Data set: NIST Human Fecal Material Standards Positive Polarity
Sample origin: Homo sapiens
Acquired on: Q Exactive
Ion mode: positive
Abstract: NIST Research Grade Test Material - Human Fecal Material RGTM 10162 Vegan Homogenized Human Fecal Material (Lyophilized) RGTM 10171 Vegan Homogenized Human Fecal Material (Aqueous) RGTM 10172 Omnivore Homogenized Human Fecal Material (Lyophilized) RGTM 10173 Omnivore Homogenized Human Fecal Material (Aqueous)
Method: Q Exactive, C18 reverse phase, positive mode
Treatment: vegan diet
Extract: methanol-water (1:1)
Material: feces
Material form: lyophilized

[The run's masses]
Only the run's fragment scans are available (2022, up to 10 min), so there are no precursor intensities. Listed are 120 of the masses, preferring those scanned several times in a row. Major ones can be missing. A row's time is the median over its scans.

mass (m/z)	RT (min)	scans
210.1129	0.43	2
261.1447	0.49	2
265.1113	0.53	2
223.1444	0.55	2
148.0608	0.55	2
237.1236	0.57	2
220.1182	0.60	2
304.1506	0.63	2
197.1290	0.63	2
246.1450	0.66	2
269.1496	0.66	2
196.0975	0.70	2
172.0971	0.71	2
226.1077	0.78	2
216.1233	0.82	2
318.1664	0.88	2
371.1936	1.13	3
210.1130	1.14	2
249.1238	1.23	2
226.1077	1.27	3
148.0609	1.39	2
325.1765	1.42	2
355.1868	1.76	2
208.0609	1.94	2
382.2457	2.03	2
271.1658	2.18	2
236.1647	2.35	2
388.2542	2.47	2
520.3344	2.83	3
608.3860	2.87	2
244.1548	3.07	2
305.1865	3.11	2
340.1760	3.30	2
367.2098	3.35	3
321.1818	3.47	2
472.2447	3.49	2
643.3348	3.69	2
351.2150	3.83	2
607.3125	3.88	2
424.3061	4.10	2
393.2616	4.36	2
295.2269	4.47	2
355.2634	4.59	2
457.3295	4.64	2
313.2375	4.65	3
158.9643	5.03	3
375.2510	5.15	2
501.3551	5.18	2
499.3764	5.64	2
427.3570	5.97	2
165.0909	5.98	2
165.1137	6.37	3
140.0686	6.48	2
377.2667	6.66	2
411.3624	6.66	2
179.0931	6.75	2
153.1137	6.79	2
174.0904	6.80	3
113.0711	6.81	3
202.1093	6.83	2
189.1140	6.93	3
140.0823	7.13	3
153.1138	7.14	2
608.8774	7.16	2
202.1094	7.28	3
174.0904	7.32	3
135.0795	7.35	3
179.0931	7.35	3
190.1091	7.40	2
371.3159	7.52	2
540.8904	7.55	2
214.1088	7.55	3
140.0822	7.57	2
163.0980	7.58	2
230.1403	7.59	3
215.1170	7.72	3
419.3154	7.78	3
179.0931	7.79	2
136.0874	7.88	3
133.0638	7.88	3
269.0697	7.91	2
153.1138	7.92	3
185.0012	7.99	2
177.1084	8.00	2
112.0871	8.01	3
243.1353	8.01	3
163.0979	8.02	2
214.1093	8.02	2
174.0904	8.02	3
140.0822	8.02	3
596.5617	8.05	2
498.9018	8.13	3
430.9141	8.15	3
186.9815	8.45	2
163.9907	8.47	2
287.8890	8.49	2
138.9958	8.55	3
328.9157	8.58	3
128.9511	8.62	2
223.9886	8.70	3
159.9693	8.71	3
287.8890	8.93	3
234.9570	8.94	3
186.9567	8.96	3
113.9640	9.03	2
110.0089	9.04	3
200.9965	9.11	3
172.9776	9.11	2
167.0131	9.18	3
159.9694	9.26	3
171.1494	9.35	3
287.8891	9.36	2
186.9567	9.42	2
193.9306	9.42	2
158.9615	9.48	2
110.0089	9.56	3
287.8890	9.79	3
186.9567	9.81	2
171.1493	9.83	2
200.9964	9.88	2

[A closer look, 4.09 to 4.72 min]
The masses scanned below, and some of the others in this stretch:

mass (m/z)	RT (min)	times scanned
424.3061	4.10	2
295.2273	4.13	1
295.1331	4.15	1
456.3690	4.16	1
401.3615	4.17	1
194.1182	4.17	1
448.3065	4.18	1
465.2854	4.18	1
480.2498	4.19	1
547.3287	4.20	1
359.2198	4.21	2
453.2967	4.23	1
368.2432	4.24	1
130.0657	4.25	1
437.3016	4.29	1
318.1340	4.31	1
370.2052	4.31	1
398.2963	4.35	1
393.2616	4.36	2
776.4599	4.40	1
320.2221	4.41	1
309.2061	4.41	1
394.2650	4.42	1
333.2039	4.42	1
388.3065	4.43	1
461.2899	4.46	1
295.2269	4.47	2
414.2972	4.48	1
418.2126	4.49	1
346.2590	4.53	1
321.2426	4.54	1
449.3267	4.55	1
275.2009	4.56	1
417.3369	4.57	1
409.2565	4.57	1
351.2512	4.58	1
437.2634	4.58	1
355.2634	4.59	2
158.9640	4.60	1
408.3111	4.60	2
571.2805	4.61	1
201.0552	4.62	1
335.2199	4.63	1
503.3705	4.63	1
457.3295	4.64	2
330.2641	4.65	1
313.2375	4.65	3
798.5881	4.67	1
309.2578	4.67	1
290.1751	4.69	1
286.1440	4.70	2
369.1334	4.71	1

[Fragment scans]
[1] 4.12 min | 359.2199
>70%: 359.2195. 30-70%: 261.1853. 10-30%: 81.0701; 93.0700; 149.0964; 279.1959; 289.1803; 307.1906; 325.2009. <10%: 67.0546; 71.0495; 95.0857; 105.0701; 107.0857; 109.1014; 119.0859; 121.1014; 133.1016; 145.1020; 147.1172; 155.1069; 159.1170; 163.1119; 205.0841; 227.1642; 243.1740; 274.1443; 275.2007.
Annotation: C20H32NaO4+; most likely C20H32O4 as [M+Na]+. No structure assigned. Estimated probability 0.74.
Annotated peaks: m/z 67.0546 C5H7+ | m/z 71.0495 C4H7O+ | m/z 81.0701 C6H9+ | m/z 93.0700 C7H9+ | m/z 95.0857 C7H11+ | m/z 105.0701 C8H9+ | m/z 107.0857 C8H11+ | m/z 109.1014 C8H13+ | m/z 119.0859 C9H11+ | m/z 121.1014 C9H13+ | m/z 133.1016 C10H13+ | m/z 145.1020 C11H13+ | m/z 147.1172 C11H15+ | m/z 149.0964 C10H13O+ | m/z 155.1069 C9H15O2+ | m/z 159.1170 C12H15+ | m/z 163.1119 C11H15O+ | m/z 205.0841 C10H14NaO3+ | m/z 227.1642 C13H23O3+ | m/z 243.1740 C17H23O+ | m/z 261.1853 C17H25O2+ (loss of C3H7NaO2) | m/z 275.2007 C18H27O2+ (loss of C2H5NaO2) | m/z 279.1959 C17H27O3+ (loss of C3H5NaO) | m/z 289.1803 C18H25O3+ | m/z 307.1906 C18H27O4+ (loss of C2H5Na) | m/z 359.2195 C20H32NaO4+ precursor

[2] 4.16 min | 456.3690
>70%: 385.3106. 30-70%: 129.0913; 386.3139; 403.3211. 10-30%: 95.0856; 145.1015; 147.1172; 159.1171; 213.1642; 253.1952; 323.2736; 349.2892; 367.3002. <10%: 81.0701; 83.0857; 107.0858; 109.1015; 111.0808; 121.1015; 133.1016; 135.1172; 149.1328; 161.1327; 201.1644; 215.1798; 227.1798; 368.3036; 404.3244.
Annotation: [M+NH4]+ of C26H46O5; a weak lead is CC(O)C(O)CCC(C)C1CCC2C3C(O)CC4CC(O)CCC4(C)C3CC(O)C12C or something close to it. Estimated probability 0.52.
Annotated peaks: m/z 81.0701 C6H9+ | m/z 83.0857 C6H11+ | m/z 95.0856 C7H11+ | m/z 107.0858 C8H11+ | m/z 109.1015 C8H13+ | m/z 111.0808 C7H11O+ | m/z 121.1015 C9H13+ | m/z 129.0913 C7H13O2+ | m/z 133.1016 C10H13+ | m/z 135.1172 C10H15+ | m/z 145.1015 C11H13+ | m/z 147.1172 C11H15+ | m/z 149.1328 C11H17+ | m/z 159.1171 C12H15+ | m/z 161.1327 C12H17+ | m/z 201.1644 C15H21+ | m/z 213.1642 C16H21+ | m/z 215.1798 C16H23+ | m/z 227.1798 C17H23+ | m/z 323.2736 C24H35+ | m/z 367.3002 C26H39O+ | m/z 385.3106 C26H41O2+ | m/z 403.3211 C26H43O3+ (loss of 2 H2O + NH3)
Chance of each structure for C26H46O5 [M+NH4]+: 0.22 CC(O)C(O)CCC(C)C1CCC2C3C(O)CC4CC(O)CCC4(C)C3CC(O)C12C | 0.13 CC(CCC(O)CCO)C1CCC2C3C(O)CC4CC(O)CCC4(C)C3CC(O)C12C | 0.65 other

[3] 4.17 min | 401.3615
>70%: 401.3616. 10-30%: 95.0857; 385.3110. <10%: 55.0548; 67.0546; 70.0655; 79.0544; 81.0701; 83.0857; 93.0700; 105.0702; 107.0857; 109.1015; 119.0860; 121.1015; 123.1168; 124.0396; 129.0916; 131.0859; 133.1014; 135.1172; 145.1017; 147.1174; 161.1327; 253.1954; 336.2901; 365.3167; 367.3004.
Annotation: Fragments with one fitting formula: 161.1327 C12H17+, 147.1174 C11H15+, 145.1017 C11H13+, 135.1172 C10H15+, 133.1014 C10H13+, 131.0859 C10H11+, 129.0916 C7H13O2+, 124.0396 C6H6NO2+, 123.1168 C9H15+, 121.1015 C9H13+, 119.0860 C9H11+, 109.1015 C8H13+, 107.0857 C8H11+, 105.0702 C8H9+, 95.0857 C7H11+, 93.0700 C7H9+, 83.0857 C6H11+, 81.0701 C6H9+, 79.0544 C6H7+, 70.0655 C4H8N+, 67.0546 C5H7+, 55.0548 C4H7+. Commonly read as 70.0655 (proline immonium), though other structures fit. No confident formula. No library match.

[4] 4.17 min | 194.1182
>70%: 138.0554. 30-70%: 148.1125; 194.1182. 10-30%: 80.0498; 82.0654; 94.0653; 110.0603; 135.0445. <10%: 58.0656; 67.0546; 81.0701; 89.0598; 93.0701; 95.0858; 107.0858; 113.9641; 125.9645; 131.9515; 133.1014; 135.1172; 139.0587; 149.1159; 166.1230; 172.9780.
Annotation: C11H16NO2+; most likely C11H15NO2 as [M+H]+. No structure assigned. Estimated probability 0.73.
Annotated peaks: m/z 58.0656 C3H8N+ | m/z 67.0546 C5H7+ | m/z 80.0498 C5H6N+ | m/z 81.0701 C6H9+ | m/z 82.0654 C5H8N+ | m/z 93.0701 C7H9+ | m/z 94.0653 C6H8N+ | m/z 95.0858 C7H11+ (loss of C4H5NO2) | m/z 110.0603 C6H8NO+ (loss of C5H8O) | m/z 135.0445 C8H7O2+ (loss of C3H9N) | m/z 135.1172 C10H15+ (loss of CHNO2) | m/z 138.0554 C7H8NO2+ (loss of C4H8) | m/z 148.1125 C10H14N+ (loss of CH2O2) | m/z 194.1182 C11H16NO2+ precursor

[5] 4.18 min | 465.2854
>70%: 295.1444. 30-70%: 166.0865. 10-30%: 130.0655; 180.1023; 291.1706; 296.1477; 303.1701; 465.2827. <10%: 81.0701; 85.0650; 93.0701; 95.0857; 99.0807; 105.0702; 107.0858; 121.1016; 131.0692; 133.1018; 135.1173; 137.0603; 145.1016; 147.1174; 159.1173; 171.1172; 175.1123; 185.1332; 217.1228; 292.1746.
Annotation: Fragments with one fitting formula: 130.0655 C9H8N+, 95.0857 C7H11+, 81.0701 C6H9+. Commonly read as 130.0655 (indole methylene), though other structures fit. No confident formula. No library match.

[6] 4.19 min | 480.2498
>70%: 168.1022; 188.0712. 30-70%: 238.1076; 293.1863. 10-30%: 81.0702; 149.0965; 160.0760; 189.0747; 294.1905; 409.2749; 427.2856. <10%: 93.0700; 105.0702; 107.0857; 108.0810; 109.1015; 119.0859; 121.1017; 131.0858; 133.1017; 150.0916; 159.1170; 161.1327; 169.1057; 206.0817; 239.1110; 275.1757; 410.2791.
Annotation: Fragments with one fitting formula: 161.1327 C12H17+, 159.1170 C12H15+, 150.0916 C9H12NO+, 149.0965 C10H13O+, 133.1017 C10H13+, 131.0858 C10H11+, 121.1017 C9H13+, 119.0859 C9H11+, 109.1015 C8H13+, 108.0810 C7H10N+, 107.0857 C8H11+, 105.0702 C8H9+, 93.0700 C7H9+, 81.0702 C6H9+. Candidate ion formulas, none certain: C27H34N3O5+, score 0.47. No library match.

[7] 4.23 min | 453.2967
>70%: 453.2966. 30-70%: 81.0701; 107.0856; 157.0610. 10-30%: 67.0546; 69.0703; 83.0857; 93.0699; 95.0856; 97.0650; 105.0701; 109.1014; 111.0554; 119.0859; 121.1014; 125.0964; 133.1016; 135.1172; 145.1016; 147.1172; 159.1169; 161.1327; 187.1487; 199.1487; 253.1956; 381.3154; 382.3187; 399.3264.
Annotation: Tentative composition C24H41N2O6+. A better scan would help confirm this. Estimated probability 0.89.
Annotated peaks: m/z 67.0546 C5H7+ | m/z 69.0703 C5H9+ | m/z 81.0701 C6H9+ | m/z 83.0857 C6H11+ | m/z 93.0699 C7H9+ | m/z 95.0856 C7H11+ | m/z 97.0650 C6H9O+ | m/z 105.0701 C8H9+ | m/z 107.0856 C8H11+ | m/z 109.1014 C8H13+ | m/z 111.0554 C5H7N2O+ | m/z 119.0859 C9H11+ | m/z 121.1014 C9H13+ | m/z 125.0964 C8H13O+ | m/z 133.1016 C10H13+ | m/z 135.1172 C10H15+ | m/z 145.1016 C11H13+ | m/z 147.1172 C11H15+ | m/z 157.0610 C6H9N2O3+ | m/z 159.1169 C12H15+ | m/z 161.1327 C12H17+ | m/z 187.1487 C14H19+ | m/z 199.1487 C15H19+ | m/z 453.2966 C24H41N2O6+ precursor

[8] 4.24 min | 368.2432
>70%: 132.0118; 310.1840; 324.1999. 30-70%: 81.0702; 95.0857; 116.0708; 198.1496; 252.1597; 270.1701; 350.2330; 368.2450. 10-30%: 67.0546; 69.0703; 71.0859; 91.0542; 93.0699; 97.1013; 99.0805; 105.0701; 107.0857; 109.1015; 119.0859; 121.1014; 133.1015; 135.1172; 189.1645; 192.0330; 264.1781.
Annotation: The ion is C20H34NO5+. Estimated probability 0.93.
Annotated peaks: m/z 67.0546 C5H7+ | m/z 69.0703 C5H9+ | m/z 71.0859 C5H11+ | m/z 81.0702 C6H9+ | m/z 91.0542 C7H7+ | m/z 93.0699 C7H9+ | m/z 95.0857 C7H11+ | m/z 97.1013 C7H13+ | m/z 99.0805 C6H11O+ | m/z 105.0701 C8H9+ | m/z 107.0857 C8H11+ | m/z 109.1015 C8H13+ | m/z 116.0708 C5H10NO2+ | m/z 119.0859 C9H11+ | m/z 121.1014 C9H13+ | m/z 133.1015 C10H13+ | m/z 135.1172 C10H15+ | m/z 189.1645 C14H21+ | m/z 198.1496 C11H20NO2+ | m/z 252.1597 C14H22NO3+ | m/z 270.1701 C14H24NO4+ (loss of C6H10O) | m/z 350.2330 C20H32NO4+ (loss of H2O) | m/z 368.2450 C20H34NO5+ precursor

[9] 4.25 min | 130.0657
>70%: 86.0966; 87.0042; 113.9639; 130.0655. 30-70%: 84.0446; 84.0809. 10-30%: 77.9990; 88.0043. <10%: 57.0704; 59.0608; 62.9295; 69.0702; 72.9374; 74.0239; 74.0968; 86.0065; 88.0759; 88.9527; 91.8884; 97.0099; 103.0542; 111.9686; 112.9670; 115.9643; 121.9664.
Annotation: Tentative composition C9H8N+. The call may need more than this one scan. Much of the strong signal is not assigned to this ion.

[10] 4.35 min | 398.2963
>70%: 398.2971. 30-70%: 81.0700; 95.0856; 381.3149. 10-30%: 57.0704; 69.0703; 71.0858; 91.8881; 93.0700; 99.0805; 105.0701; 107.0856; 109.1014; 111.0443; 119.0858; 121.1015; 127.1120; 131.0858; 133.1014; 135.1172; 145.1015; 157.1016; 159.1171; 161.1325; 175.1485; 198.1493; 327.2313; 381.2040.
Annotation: Fragments with one fitting formula: 161.1325 C12H17+, 159.1171 C12H15+, 157.1016 C12H13+, 145.1015 C11H13+, 135.1172 C10H15+, 133.1014 C10H13+, 131.0858 C10H11+, 127.1120 C8H15O+, 121.1015 C9H13+, 119.0858 C9H11+, 111.0443 C6H7O2+, 109.1014 C8H13+, 107.0856 C8H11+, 105.0701 C8H9+, 99.0805 C6H11O+, 95.0856 C7H11+, 93.0700 C7H9+, 81.0700 C6H9+, 71.0858 C5H11+, 69.0703 C5H9+, 57.0704 C4H9+. No confident formula. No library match.

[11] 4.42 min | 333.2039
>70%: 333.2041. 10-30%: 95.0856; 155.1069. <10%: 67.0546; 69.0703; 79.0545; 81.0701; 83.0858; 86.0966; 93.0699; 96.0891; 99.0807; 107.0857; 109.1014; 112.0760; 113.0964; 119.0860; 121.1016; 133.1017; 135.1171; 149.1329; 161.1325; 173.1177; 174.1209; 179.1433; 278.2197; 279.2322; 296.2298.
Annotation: Fragments with one fitting formula: 173.1177 C9H17O3+, 161.1325 C12H17+, 155.1069 C9H15O2+, 149.1329 C11H17+, 135.1171 C10H15+, 133.1017 C10H13+, 121.1016 C9H13+, 119.0860 C9H11+, 113.0964 C7H13O+, 112.0760 C6H10NO+, 109.1014 C8H13+, 107.0857 C8H11+, 99.0807 C6H11O+, 95.0856 C7H11+, 93.0699 C7H9+, 86.0966 C5H12N+, 83.0858 C6H11+, 81.0701 C6H9+, 79.0545 C6H7+, 69.0703 C5H9+, 67.0546 C5H7+. Commonly read as 86.0966 (leucine or isoleucine immonium), though other structures fit. No confident formula. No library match.

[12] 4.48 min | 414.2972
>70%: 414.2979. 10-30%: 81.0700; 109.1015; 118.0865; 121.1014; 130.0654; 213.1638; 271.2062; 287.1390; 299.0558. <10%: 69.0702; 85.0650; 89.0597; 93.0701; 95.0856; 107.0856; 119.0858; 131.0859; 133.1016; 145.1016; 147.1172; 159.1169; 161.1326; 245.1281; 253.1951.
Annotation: Fragments with one fitting formula: 161.1326 C12H17+, 159.1169 C12H15+, 147.1172 C11H15+, 145.1016 C11H13+, 133.1016 C10H13+, 131.0859 C10H11+, 130.0654 C9H8N+, 121.1014 C9H13+, 119.0858 C9H11+, 118.0865 C5H12NO2+, 109.1015 C8H13+, 107.0856 C8H11+, 95.0856 C7H11+, 93.0701 C7H9+, 89.0597 C4H9O2+, 85.0650 C5H9O+, 81.0700 C6H9+, 69.0702 C5H9+. Commonly read as 130.0654 (indole methylene), 89.0597 (polyethylene glycol unit), though other structures fit. No confident formula. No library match.

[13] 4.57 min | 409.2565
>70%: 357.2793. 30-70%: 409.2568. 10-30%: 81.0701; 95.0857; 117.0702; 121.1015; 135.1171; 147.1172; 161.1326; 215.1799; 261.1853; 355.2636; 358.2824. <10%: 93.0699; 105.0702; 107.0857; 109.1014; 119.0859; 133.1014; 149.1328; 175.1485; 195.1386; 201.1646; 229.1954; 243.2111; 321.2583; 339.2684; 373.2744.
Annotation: Tentative composition C21H38NaO6+. Another ion of the same compound would help confirm this. Much of the strong signal is not assigned to this ion.

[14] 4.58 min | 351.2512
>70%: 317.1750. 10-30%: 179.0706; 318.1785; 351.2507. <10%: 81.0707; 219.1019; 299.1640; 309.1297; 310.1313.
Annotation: The ion is C19H36NaO4+. A better scan would help confirm this. Much of the strong signal is not assigned to this ion.

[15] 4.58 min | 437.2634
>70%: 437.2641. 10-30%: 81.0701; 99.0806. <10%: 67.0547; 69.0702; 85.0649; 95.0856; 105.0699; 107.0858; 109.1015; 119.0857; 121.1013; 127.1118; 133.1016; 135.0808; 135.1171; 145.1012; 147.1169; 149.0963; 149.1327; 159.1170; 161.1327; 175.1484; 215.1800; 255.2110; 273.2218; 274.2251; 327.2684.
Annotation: Fragments with one fitting formula: 161.1327 C12H17+, 159.1170 C12H15+, 149.1327 C11H17+, 149.0963 C10H13O+, 147.1169 C11H15+, 145.1012 C11H13+, 135.1171 C10H15+, 135.0808 C9H11O+, 133.1016 C10H13+, 127.1118 C8H15O+, 121.1013 C9H13+, 119.0857 C9H11+, 109.1015 C8H13+, 107.0858 C8H11+, 105.0699 C8H9+, 99.0806 C6H11O+, 95.0856 C7H11+, 85.0649 C5H9O+, 81.0701 C6H9+, 69.0702 C5H9+, 67.0547 C5H7+. No confident formula. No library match.

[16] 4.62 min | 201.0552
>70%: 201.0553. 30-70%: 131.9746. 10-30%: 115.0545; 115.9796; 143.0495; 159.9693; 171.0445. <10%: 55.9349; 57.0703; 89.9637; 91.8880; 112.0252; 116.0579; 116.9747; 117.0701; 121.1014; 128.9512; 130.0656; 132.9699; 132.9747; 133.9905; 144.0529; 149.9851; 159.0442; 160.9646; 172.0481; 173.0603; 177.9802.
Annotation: The ion is C12H9O3+.

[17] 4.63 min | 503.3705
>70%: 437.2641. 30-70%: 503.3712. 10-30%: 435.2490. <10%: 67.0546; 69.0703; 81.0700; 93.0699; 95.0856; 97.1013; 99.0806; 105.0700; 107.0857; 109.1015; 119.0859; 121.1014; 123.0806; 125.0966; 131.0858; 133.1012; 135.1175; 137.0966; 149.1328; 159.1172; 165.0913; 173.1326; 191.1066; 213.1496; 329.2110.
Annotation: Fragments with one fitting formula: 159.1172 C12H15+, 125.0966 C8H13O+, 121.1014 C9H13+, 119.0859 C9H11+, 109.1015 C8H13+, 107.0857 C8H11+, 95.0856 C7H11+, 81.0700 C6H9+. No confident formula. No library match.

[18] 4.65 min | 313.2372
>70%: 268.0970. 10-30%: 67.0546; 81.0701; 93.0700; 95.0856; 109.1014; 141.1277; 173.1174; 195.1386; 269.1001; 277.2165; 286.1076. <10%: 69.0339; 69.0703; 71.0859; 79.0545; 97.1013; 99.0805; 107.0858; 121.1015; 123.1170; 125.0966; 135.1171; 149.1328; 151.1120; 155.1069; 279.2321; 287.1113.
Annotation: Tentative composition C18H33O4+. Much of the strong signal is not assigned to this ion.

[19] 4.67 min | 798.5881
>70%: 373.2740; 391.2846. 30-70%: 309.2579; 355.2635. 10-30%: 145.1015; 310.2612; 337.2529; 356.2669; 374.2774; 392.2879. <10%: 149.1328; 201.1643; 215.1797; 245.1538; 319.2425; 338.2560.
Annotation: [2M+NH4]+ of C24H38O4; a weak lead is 12-Ketolithocholic acid, CC(CCC(=O)O)C1CCC2C3CCC4CC(O)CCC4(C)C3CC(=O)C12C or something close to it. Another ion of the same compound would help confirm this. Estimated probability 0.56.
Annotated peaks: m/z 145.1015 C11H13+ | m/z 149.1328 C11H17+ | m/z 215.1797 C16H23+ | m/z 309.2579 C23H33+ | m/z 319.2425 C24H31+ | m/z 337.2529 C24H33O+ | m/z 355.2635 C24H35O2+ | m/z 373.2740 C24H37O3+ | m/z 391.2846 C24H39O4+

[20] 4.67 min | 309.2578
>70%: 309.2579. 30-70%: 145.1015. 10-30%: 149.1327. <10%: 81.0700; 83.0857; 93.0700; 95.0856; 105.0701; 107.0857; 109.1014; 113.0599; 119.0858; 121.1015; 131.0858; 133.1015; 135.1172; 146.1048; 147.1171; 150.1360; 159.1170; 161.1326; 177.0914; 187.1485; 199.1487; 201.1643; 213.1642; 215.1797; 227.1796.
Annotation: Tentative composition C23H33+. Possibly formed in the source. Estimated probability 0.84.
Annotated peaks: m/z 81.0700 C6H9+ | m/z 83.0857 C6H11+ | m/z 93.0700 C7H9+ | m/z 95.0856 C7H11+ | m/z 105.0701 C8H9+ | m/z 107.0857 C8H11+ | m/z 109.1014 C8H13+ | m/z 119.0858 C9H11+ | m/z 121.1015 C9H13+ | m/z 131.0858 C10H11+ | m/z 133.1015 C10H13+ | m/z 135.1172 C10H15+ | m/z 145.1015 C11H13+ | m/z 147.1171 C11H15+ | m/z 149.1327 C11H17+ | m/z 159.1170 C12H15+ | m/z 161.1326 C12H17+ | m/z 187.1485 C14H19+ | m/z 199.1487 C15H19+ | m/z 201.1643 C15H21+ | m/z 213.1642 C16H21+ (loss of C7H12) | m/z 215.1797 C16H23+ (loss of C7H10) | m/z 227.1796 C17H23+ (loss of C6H10) | m/z 309.2579 C23H33+ precursor

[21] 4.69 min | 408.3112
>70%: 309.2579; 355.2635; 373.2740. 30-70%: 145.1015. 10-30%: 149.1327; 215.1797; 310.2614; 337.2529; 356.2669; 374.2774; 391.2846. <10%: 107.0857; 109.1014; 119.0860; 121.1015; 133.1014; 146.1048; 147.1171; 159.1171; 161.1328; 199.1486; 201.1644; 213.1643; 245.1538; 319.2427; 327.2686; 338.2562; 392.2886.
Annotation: Appears at about the same time as scan 19, and together they fit one molecule, C24H38O4, as [2M+NH4]+ there and [M+NH4]+ here. [M+NH4]+ of C24H38O4. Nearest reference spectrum 12-Ketolithocholic acid, O=C1CC2C(CCC3CC(O)CCC32C)C2CCC(C(C)CCC(=O)O)C12C; the fit is partial, so an isomer is as likely.
Annotated peaks: m/z 107.0857 C8H11+ | m/z 109.1014 C8H13+ | m/z 119.0860 C9H11+ | m/z 121.1015 C9H13+ | m/z 133.1014 C10H13+ | m/z 145.1015 C11H13+ | m/z 147.1171 C11H15+ | m/z 149.1327 C11H17+ | m/z 159.1171 C12H15+ | m/z 161.1328 C12H17+ | m/z 199.1486 C15H19+ | m/z 201.1644 C15H21+ | m/z 213.1643 C16H21+ | m/z 215.1797 C16H23+ | m/z 309.2579 C23H33+ | m/z 337.2529 C24H33O+ | m/z 355.2635 C24H35O2+ (loss of 2 H2O + NH3) | m/z 373.2740 C24H37O3+ (loss of H2O + NH3) | m/z 391.2846 C24H39O4+ (loss of NH3)

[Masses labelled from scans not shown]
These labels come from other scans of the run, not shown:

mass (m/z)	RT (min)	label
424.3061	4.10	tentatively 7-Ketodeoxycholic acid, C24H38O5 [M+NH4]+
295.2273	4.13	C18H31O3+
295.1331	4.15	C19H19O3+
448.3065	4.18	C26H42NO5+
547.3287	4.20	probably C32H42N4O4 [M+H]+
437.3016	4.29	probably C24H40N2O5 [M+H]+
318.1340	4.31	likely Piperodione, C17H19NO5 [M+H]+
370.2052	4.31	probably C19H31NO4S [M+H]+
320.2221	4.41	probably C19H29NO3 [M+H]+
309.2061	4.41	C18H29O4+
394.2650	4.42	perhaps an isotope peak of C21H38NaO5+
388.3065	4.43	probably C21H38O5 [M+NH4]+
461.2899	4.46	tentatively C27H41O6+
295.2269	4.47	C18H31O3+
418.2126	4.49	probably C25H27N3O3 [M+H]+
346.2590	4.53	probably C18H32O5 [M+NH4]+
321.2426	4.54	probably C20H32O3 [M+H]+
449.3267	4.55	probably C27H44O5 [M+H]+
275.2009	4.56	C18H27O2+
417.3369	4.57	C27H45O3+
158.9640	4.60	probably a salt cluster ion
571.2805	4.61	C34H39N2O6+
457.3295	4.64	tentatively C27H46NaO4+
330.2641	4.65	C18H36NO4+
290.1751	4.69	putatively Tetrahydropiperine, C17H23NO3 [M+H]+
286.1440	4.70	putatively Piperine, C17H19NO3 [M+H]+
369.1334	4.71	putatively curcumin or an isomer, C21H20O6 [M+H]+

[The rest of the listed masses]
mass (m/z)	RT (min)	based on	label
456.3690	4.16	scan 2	tentatively CC(O)C(O)CCC(C)C1CCC2C3C(O)CC4CC(O)CCC4(C)C3CC(O)C12C or an isomer, C26H46O5 [M+NH4]+
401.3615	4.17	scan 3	unknown
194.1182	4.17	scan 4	probably C11H15NO2 [M+H]+
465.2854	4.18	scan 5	unknown
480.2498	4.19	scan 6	unknown
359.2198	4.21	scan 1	probably C20H32O4 [M+Na]+
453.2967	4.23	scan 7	tentatively C24H41N2O6+
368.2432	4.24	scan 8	C20H34NO5+
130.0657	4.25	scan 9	tentatively C9H8N+ (the spectrum may be mixed)
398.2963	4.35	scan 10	unknown
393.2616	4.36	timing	probably [M+Na]+ of the molecule that gives 388.3065 (C21H38O5)
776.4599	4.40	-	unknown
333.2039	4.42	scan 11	unknown
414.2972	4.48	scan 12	unknown
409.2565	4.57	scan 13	tentatively C21H38NaO6+ (the spectrum may be mixed)
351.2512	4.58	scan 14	probably C19H36NaO4+ (the spectrum may be mixed)
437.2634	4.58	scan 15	unknown
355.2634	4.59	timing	probably [M+H-2H2O]+ of the molecule that gives 408.3111 (tentatively 12-Ketolithocholic acid or an isomer)
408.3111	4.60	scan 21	tentatively 12-Ketolithocholic acid or an isomer, C24H38O4 [M+NH4]+
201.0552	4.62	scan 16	probably C12H9O3+
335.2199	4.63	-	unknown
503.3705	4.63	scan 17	unknown
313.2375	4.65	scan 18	tentatively C18H33O4+ (the spectrum may be mixed)
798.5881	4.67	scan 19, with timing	probably [2M+NH4]+ of the molecule that gives 408.3111 (tentatively 12-Ketolithocholic acid or an isomer)
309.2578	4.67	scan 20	tentatively C23H33+

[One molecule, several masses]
- At 4.43 min, 2 masses probably come from one molecule, C21H38O5: 388.3065 [M+NH4]+ and 393.2616 [M+Na]+.
- At 4.60 min, 3 masses probably come from one molecule, tentatively 12-Ketolithocholic acid or an isomer (C24H38O4): 408.3111 [M+NH4]+, 355.2634 [M+H-2H2O]+ and 798.5881 [2M+NH4]+.